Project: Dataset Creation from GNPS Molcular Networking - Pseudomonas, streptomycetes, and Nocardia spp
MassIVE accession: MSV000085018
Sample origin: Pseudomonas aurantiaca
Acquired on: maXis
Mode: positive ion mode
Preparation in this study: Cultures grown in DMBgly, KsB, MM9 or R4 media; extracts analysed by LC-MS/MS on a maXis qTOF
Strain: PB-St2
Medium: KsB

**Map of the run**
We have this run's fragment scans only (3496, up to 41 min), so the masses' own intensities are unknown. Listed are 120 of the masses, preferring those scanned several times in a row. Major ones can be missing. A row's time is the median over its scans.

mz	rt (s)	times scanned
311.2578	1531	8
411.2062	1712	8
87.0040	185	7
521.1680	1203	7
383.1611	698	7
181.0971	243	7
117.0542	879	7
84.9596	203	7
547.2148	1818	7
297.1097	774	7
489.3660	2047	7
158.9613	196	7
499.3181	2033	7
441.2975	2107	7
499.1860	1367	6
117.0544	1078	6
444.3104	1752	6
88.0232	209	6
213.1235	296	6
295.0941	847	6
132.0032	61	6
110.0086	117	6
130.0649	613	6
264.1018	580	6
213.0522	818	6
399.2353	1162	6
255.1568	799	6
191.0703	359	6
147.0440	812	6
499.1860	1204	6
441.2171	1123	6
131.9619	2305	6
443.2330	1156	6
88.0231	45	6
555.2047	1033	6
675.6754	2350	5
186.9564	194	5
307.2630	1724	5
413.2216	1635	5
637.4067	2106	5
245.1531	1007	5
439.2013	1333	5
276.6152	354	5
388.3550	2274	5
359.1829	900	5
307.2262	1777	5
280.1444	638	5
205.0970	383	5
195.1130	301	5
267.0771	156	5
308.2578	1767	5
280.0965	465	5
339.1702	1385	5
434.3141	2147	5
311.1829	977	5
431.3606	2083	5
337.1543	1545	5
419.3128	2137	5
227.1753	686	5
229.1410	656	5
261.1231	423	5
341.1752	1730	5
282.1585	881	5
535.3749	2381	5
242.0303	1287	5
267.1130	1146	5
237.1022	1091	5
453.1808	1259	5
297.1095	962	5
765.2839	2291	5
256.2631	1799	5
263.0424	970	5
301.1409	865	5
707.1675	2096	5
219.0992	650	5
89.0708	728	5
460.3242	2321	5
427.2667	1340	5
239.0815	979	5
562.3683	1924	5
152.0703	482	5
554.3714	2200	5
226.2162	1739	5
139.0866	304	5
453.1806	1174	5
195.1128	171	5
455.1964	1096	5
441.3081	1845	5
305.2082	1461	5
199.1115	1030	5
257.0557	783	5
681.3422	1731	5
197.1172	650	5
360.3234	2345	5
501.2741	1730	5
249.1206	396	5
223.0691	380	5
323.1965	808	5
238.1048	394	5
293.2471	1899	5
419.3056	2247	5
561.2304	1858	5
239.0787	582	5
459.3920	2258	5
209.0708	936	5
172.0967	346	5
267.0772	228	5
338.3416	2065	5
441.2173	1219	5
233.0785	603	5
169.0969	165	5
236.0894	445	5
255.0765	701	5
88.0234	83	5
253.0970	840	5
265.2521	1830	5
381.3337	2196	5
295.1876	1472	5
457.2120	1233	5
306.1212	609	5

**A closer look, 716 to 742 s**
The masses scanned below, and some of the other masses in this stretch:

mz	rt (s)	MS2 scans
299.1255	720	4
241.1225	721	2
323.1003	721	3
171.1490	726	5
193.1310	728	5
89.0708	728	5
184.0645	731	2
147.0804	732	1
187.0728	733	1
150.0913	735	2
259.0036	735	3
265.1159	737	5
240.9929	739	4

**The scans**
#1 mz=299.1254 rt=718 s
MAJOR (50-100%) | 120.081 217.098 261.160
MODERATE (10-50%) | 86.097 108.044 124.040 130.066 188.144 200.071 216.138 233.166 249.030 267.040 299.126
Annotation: Reads as calcium adduct ion (CaC10H24N2O4Na+).

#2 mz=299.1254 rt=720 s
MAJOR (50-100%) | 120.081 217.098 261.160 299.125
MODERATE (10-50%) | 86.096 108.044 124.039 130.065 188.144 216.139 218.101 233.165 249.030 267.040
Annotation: Reads as calcium adduct ion (CaC10H24N2O4Na+).

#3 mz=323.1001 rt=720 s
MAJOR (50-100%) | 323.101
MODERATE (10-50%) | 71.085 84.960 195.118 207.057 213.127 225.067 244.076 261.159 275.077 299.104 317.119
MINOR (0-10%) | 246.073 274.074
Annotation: No formula scored well. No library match.

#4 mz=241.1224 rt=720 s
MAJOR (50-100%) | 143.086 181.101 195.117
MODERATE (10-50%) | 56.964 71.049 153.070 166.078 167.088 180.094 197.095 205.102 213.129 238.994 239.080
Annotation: Precursor loses CO to 213.129, 2 H2O to 205.102, CH2O2 to 195.117. Small ions: 143.086 C11H11+. No formula scored well. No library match.

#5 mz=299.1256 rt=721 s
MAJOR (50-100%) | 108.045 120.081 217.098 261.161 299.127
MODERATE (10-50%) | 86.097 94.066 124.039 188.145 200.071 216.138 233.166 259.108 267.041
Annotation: Reads as calcium adduct ion (CaC10H24N2O4Na+).

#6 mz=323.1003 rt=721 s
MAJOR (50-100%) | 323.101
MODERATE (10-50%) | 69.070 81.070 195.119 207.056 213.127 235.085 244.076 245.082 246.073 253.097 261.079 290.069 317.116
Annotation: Small ions: 81.070 C6H9+, 69.070 C5H9+. No formula scored well. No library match.

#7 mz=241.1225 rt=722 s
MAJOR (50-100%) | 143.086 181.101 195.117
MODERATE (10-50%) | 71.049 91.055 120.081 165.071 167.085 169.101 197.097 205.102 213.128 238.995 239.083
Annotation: Precursor ion composition C16H17O2+; no structure assigned.
Peak formulas, by exact mass:
  71.049 C4H7O+
  91.055 C7H7+
  143.086 C11H11+
  165.071 C13H9+
  169.101 C13H13+
  181.101 C14H13+
  195.117 C15H15+
  197.097 C14H13O+
  205.102 C16H13+
  213.128 C15H17O+

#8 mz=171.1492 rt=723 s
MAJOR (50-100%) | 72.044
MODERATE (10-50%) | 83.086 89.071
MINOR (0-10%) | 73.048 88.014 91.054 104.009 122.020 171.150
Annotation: Likely formula C9H18N2O ([M+H]+, ion C9H19N2O+).
Peak formulas, by exact mass:
  72.044 C3H6NO+
  83.086 C6H11+
  89.071 C3H9N2O+
  171.150 C9H19N2O+ (precursor)
Chance of each structure for C9H18N2O [M+H]+:
  3-Cyclohexyl-1,1-dimethylurea, CN(C)C(=O)NC1CCCCC1: 27%
  not listed: 73%

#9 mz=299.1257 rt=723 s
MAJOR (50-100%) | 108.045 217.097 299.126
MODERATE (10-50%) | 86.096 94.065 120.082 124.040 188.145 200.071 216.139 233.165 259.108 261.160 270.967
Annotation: Reads as calcium adduct ion (CaC10H24N2O4Na+).

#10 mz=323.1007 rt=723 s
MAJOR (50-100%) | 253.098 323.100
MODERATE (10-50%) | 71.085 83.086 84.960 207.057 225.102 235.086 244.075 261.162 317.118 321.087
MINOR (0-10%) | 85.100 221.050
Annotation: Small ions: 83.086 C6H11+, 71.085 C5H11+. No formula scored well. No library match.

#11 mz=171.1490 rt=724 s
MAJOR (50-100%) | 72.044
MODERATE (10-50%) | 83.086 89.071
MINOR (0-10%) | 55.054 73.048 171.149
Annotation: Likely formula C9H18N2O ([M+H]+, ion C9H19N2O+).
Peak formulas, by exact mass:
  72.044 C3H6NO+
  83.086 C6H11+
  89.071 C3H9N2O+
  171.149 C9H19N2O+ (precursor)
Chance of each structure for C9H18N2O [M+H]+:
  3-Cyclohexyl-1,1-dimethylurea, CN(C)C(=O)NC1CCCCC1: 28%
  not listed: 72%

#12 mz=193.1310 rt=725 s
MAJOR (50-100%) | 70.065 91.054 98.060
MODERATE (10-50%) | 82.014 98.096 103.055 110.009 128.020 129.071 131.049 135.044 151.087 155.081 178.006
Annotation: Appears at about the same time as scan 8, and the two masses fit one molecule, C9H18N2O, as [M+H]+ there and [M+Na]+ here. [M+Na]+ of C9H18N2O; best candidate, uncertain: 3-Cyclohexyl-1,1-dimethylurea, CN(C)C(=O)NC1CCCCC1. This ion alone may not settle the call.
Peak formulas, by exact mass:
  70.065 C4H8N+
  91.054 C7H7+
  98.060 C5H8NO+
  98.096 C6H12N+
  103.055 C8H7+

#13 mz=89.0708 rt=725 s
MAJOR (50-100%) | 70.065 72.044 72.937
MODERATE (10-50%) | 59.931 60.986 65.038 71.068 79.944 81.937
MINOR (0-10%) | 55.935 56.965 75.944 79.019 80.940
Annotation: Composition C3H9N2O+; not identified further. Possibly formed in the source. Much of the strong signal is not assigned to this ion.

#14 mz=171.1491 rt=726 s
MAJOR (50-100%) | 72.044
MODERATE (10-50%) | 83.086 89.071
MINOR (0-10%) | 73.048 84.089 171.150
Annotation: Elutes with scan 12, and together they fit one molecule, C9H18N2O, as [M+Na]+ there and [M+H]+ here. The ion is then C9H19N2O+.
Peak formulas, by exact mass:
  72.044 C3H6NO+
  83.086 C6H11+
  89.071 C3H9N2O+
  171.150 C9H19N2O+ (precursor)
Chance of each structure for C9H18N2O [M+H]+:
  3-Cyclohexyl-1,1-dimethylurea, CN(C)C(=O)NC1CCCCC1: 28%
  not listed: 72%

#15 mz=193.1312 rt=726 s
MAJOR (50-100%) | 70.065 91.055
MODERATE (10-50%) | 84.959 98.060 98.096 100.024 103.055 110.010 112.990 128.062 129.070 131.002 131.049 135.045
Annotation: Elutes with scan 8, and together they fit one molecule, C9H18N2O, as [M+H]+ there and [M+Na]+ here. [M+Na]+ of C9H18N2O; best candidate, uncertain: 3-Cyclohexyl-1,1-dimethylurea, CN(C)C(=O)NC1CCCCC1. This ion alone may not settle the call.
Peak formulas, by exact mass:
  70.065 C4H8N+
  91.055 C7H7+
  98.060 C5H8NO+
  98.096 C6H12N+
  103.055 C8H7+

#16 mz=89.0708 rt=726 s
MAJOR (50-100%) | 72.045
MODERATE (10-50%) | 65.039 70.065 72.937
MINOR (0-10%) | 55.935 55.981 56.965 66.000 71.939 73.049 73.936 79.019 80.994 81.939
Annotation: Likely formula C3H8N2O ([M+H]+, ion C3H9N2O+).
Peak formulas, by exact mass:
  72.045 C3H6NO+
Chance of each structure for C3H8N2O [M+H]+:
  1,1-Dimethylurea, CN(C)C(N)=O: 27%
  beta-alaninamide, NCCC(N)=O: 5%
  not listed: 68%

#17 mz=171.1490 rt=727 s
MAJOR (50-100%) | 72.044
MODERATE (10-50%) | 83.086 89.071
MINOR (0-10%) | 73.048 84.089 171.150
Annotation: Appears at about the same time as scan 12, and together they fit one molecule, C9H18N2O, as [M+Na]+ there and [M+H]+ here. So this ion is probably C9H19N2O+.
Peak formulas, by exact mass:
  72.044 C3H6NO+
  83.086 C6H11+
  89.071 C3H9N2O+
  171.150 C9H19N2O+ (precursor)
Chance of each structure for C9H18N2O [M+H]+:
  3-Cyclohexyl-1,1-dimethylurea, CN(C)C(=O)NC1CCCCC1: 28%
  not listed: 72%

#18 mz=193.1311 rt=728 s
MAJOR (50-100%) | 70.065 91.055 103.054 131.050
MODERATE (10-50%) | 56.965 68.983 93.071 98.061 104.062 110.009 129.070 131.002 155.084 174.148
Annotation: Elutes with scan 8, and the two masses fit one molecule, C9H18N2O, as [M+H]+ there and [M+Na]+ here. That would make the ion C9H18N2NaO+.
Peak formulas, by exact mass:
  70.065 C4H8N+
  91.055 C7H7+
  93.071 C7H9+
  98.061 C5H8NO+
  103.054 C8H7+
  104.062 C8H8+•

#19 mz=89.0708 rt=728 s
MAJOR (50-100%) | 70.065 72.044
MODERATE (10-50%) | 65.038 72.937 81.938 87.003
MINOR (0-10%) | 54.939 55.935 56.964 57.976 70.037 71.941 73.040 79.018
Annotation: Likely formula C3H8N2O ([M+H]+, ion C3H9N2O+). Much of the strong signal is not assigned to this ion.

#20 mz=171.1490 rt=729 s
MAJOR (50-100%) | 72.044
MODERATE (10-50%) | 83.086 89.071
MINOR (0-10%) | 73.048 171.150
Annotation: Appears at about the same time as scan 12, and together they fit one molecule, C9H18N2O, as [M+Na]+ there and [M+H]+ here. The ion is then C9H19N2O+.
Peak formulas, by exact mass:
  72.044 C3H6NO+
  83.086 C6H11+
  89.071 C3H9N2O+
  171.150 C9H19N2O+ (precursor)
Chance of each structure for C9H18N2O [M+H]+:
  3-Cyclohexyl-1,1-dimethylurea, CN(C)C(=O)NC1CCCCC1: 28%
  not listed: 72%

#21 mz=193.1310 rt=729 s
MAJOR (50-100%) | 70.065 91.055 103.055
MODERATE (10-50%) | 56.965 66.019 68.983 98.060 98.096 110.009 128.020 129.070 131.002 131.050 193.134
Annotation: Comes out with scan 8, and together they fit one molecule, C9H18N2O, as [M+H]+ there and [M+Na]+ here. So this ion is probably C9H18N2NaO+.
Peak formulas, by exact mass:
  70.065 C4H8N+
  91.055 C7H7+
  98.060 C5H8NO+
  98.096 C6H12N+
  103.055 C8H7+
  193.134 C9H18N2NaO+ (precursor)

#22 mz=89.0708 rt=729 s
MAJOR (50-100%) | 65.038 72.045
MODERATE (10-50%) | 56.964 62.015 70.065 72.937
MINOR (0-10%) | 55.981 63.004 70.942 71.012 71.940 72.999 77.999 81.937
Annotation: Tentative composition C3H9N2O+. Possibly formed in the source. Much of the strong signal is not assigned to this ion.

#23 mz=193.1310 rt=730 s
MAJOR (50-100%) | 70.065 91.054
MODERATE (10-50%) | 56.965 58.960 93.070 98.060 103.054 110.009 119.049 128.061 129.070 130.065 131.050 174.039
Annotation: Comes out with scan 8, and the two masses fit one molecule, C9H18N2O, as [M+H]+ there and [M+Na]+ here. So this ion is probably C9H18N2NaO+.
Peak formulas, by exact mass:
  70.065 C4H8N+
  91.054 C7H7+
  93.070 C7H9+
  98.060 C5H8NO+
  103.054 C8H7+

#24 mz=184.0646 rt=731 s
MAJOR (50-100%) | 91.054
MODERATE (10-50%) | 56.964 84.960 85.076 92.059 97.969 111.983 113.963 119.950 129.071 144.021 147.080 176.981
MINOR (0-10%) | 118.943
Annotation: Small ions: 91.054 C7H7+. Possible markers: 91.054 (benzyl or tropylium). No formula scored well. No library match.

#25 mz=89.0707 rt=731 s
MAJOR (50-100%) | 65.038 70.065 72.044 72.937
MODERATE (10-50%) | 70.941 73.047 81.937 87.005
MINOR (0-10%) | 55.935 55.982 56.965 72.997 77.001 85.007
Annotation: Tentative composition C3H9N2O+. Possibly formed in the source. Much of the strong signal is not assigned to this ion.

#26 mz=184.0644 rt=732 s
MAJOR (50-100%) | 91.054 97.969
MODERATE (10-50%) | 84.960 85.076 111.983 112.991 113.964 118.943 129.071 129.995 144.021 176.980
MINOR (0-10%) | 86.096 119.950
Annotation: Small ions: 91.054 C7H7+. Possible markers: 91.054 (benzyl or tropylium). No formula scored well. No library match.

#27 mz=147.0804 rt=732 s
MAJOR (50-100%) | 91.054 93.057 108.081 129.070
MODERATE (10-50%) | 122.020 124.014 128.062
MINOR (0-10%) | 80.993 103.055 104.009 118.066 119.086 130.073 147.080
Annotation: Composition C10H11O+; not identified further. Much of the strong signal is not assigned to this ion.

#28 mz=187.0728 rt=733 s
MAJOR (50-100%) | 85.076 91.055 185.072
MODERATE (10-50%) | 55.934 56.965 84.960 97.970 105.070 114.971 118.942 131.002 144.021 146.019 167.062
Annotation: Small ions: 105.070 C8H9+, 91.055 C7H7+, 85.076 C4H9N2+. Possible markers: 91.055 (benzyl or tropylium). No formula scored well. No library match.

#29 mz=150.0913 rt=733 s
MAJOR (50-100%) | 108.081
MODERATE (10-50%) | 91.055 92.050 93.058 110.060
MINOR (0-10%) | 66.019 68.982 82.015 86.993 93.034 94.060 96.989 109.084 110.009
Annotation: Likely formula C9H11NO ([M+H]+, ion C9H12NO+).
Peak formulas, by exact mass:
  91.055 C7H7+
  92.050 C6H6N+
  93.034 C6H5O+
  93.058 C6H7N+•
  108.081 C7H10N+
  110.060 C6H8NO+

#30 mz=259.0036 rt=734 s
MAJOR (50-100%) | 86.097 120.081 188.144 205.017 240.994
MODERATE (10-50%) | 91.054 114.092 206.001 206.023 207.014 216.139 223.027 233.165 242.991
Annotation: Likely formula C10H8Cl2N2O2 ([M+H]+, ion C10H9Cl2N2O2+). Much of the strong signal is not assigned to this ion.

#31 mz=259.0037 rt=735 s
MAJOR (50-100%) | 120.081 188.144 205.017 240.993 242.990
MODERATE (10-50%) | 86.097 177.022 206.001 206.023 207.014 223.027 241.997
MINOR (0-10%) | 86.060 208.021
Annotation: Likely formula C10H8Cl2N2O2 ([M+H]+, ion C10H9Cl2N2O2+).

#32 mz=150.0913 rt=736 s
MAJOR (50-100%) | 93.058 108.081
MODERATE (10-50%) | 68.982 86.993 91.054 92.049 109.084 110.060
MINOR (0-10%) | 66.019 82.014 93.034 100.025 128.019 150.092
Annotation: Likely formula C9H11NO ([M+H]+, ion C9H12NO+).
Peak formulas, by exact mass:
  91.054 C7H7+
  92.049 C6H6N+
  93.034 C6H5O+
  93.058 C6H7N+•
  108.081 C7H10N+
  110.060 C6H8NO+
  150.092 C9H12NO+ (precursor)

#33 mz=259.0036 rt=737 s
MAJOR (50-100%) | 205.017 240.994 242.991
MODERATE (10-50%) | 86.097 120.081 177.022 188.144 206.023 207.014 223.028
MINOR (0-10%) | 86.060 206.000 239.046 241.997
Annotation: Likely formula C10H8Cl2N2O2 ([M+H]+, ion C10H9Cl2N2O2+).
Peak formulas, by exact mass:
  86.060 C4H8NO+
  177.022 C9H6ClN2+
  205.017 C10H6ClN2O+
  223.028 C10H8ClN2O2+
  240.994 C10H7Cl2N2O+

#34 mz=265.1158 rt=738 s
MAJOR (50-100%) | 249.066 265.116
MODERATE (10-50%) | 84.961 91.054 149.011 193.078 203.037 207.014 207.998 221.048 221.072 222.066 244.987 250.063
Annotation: Small ions: 91.054 C7H7+. Possible markers: 91.054 (benzyl or tropylium). No formula scored well. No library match.

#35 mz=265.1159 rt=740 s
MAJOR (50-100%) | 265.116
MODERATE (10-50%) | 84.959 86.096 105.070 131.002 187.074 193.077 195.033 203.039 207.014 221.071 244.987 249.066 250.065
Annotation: Small ions: 105.070 C8H9+, 86.096 C5H12N+. Possible markers: 86.096 (leucine or isoleucine immonium). No formula scored well. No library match.

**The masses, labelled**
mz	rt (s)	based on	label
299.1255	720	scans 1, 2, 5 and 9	probably a calcium adduct ion
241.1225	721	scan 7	C16H17O2+
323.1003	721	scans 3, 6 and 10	unknown
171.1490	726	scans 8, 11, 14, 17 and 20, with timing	probably [M+H]+ of the molecule that gives 193.1310 (tentatively 3-Cyclohexyl-1,1-dimethylurea)
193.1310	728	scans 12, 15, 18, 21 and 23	tentatively 3-Cyclohexyl-1,1-dimethylurea, C9H18N2O [M+Na]+
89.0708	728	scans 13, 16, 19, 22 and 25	probably C3H8N2O [M+H]+
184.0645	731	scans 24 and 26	unknown
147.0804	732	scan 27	probably C10H11O+ (the spectrum may be mixed)
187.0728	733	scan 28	unknown
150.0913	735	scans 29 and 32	probably C9H11NO [M+H]+
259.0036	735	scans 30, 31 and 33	probably C10H8Cl2N2O2 [M+H]+ (the spectrum may be mixed)
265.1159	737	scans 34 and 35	unknown
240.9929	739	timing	probably [M+H-H2O]+ of the molecule that gives 259.0036 (C10H8Cl2N2O2)

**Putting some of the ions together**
- At 728 s, 2 masses probably come from one molecule, tentatively 3-Cyclohexyl-1,1-dimethylurea (C9H18N2O): 193.1310 [M+Na]+ and 171.1490 [M+H]+.
- At 735 s, 2 masses probably come from one molecule, C10H8Cl2N2O2: 259.0036 [M+H]+ and 240.9929 [M+H-H2O]+.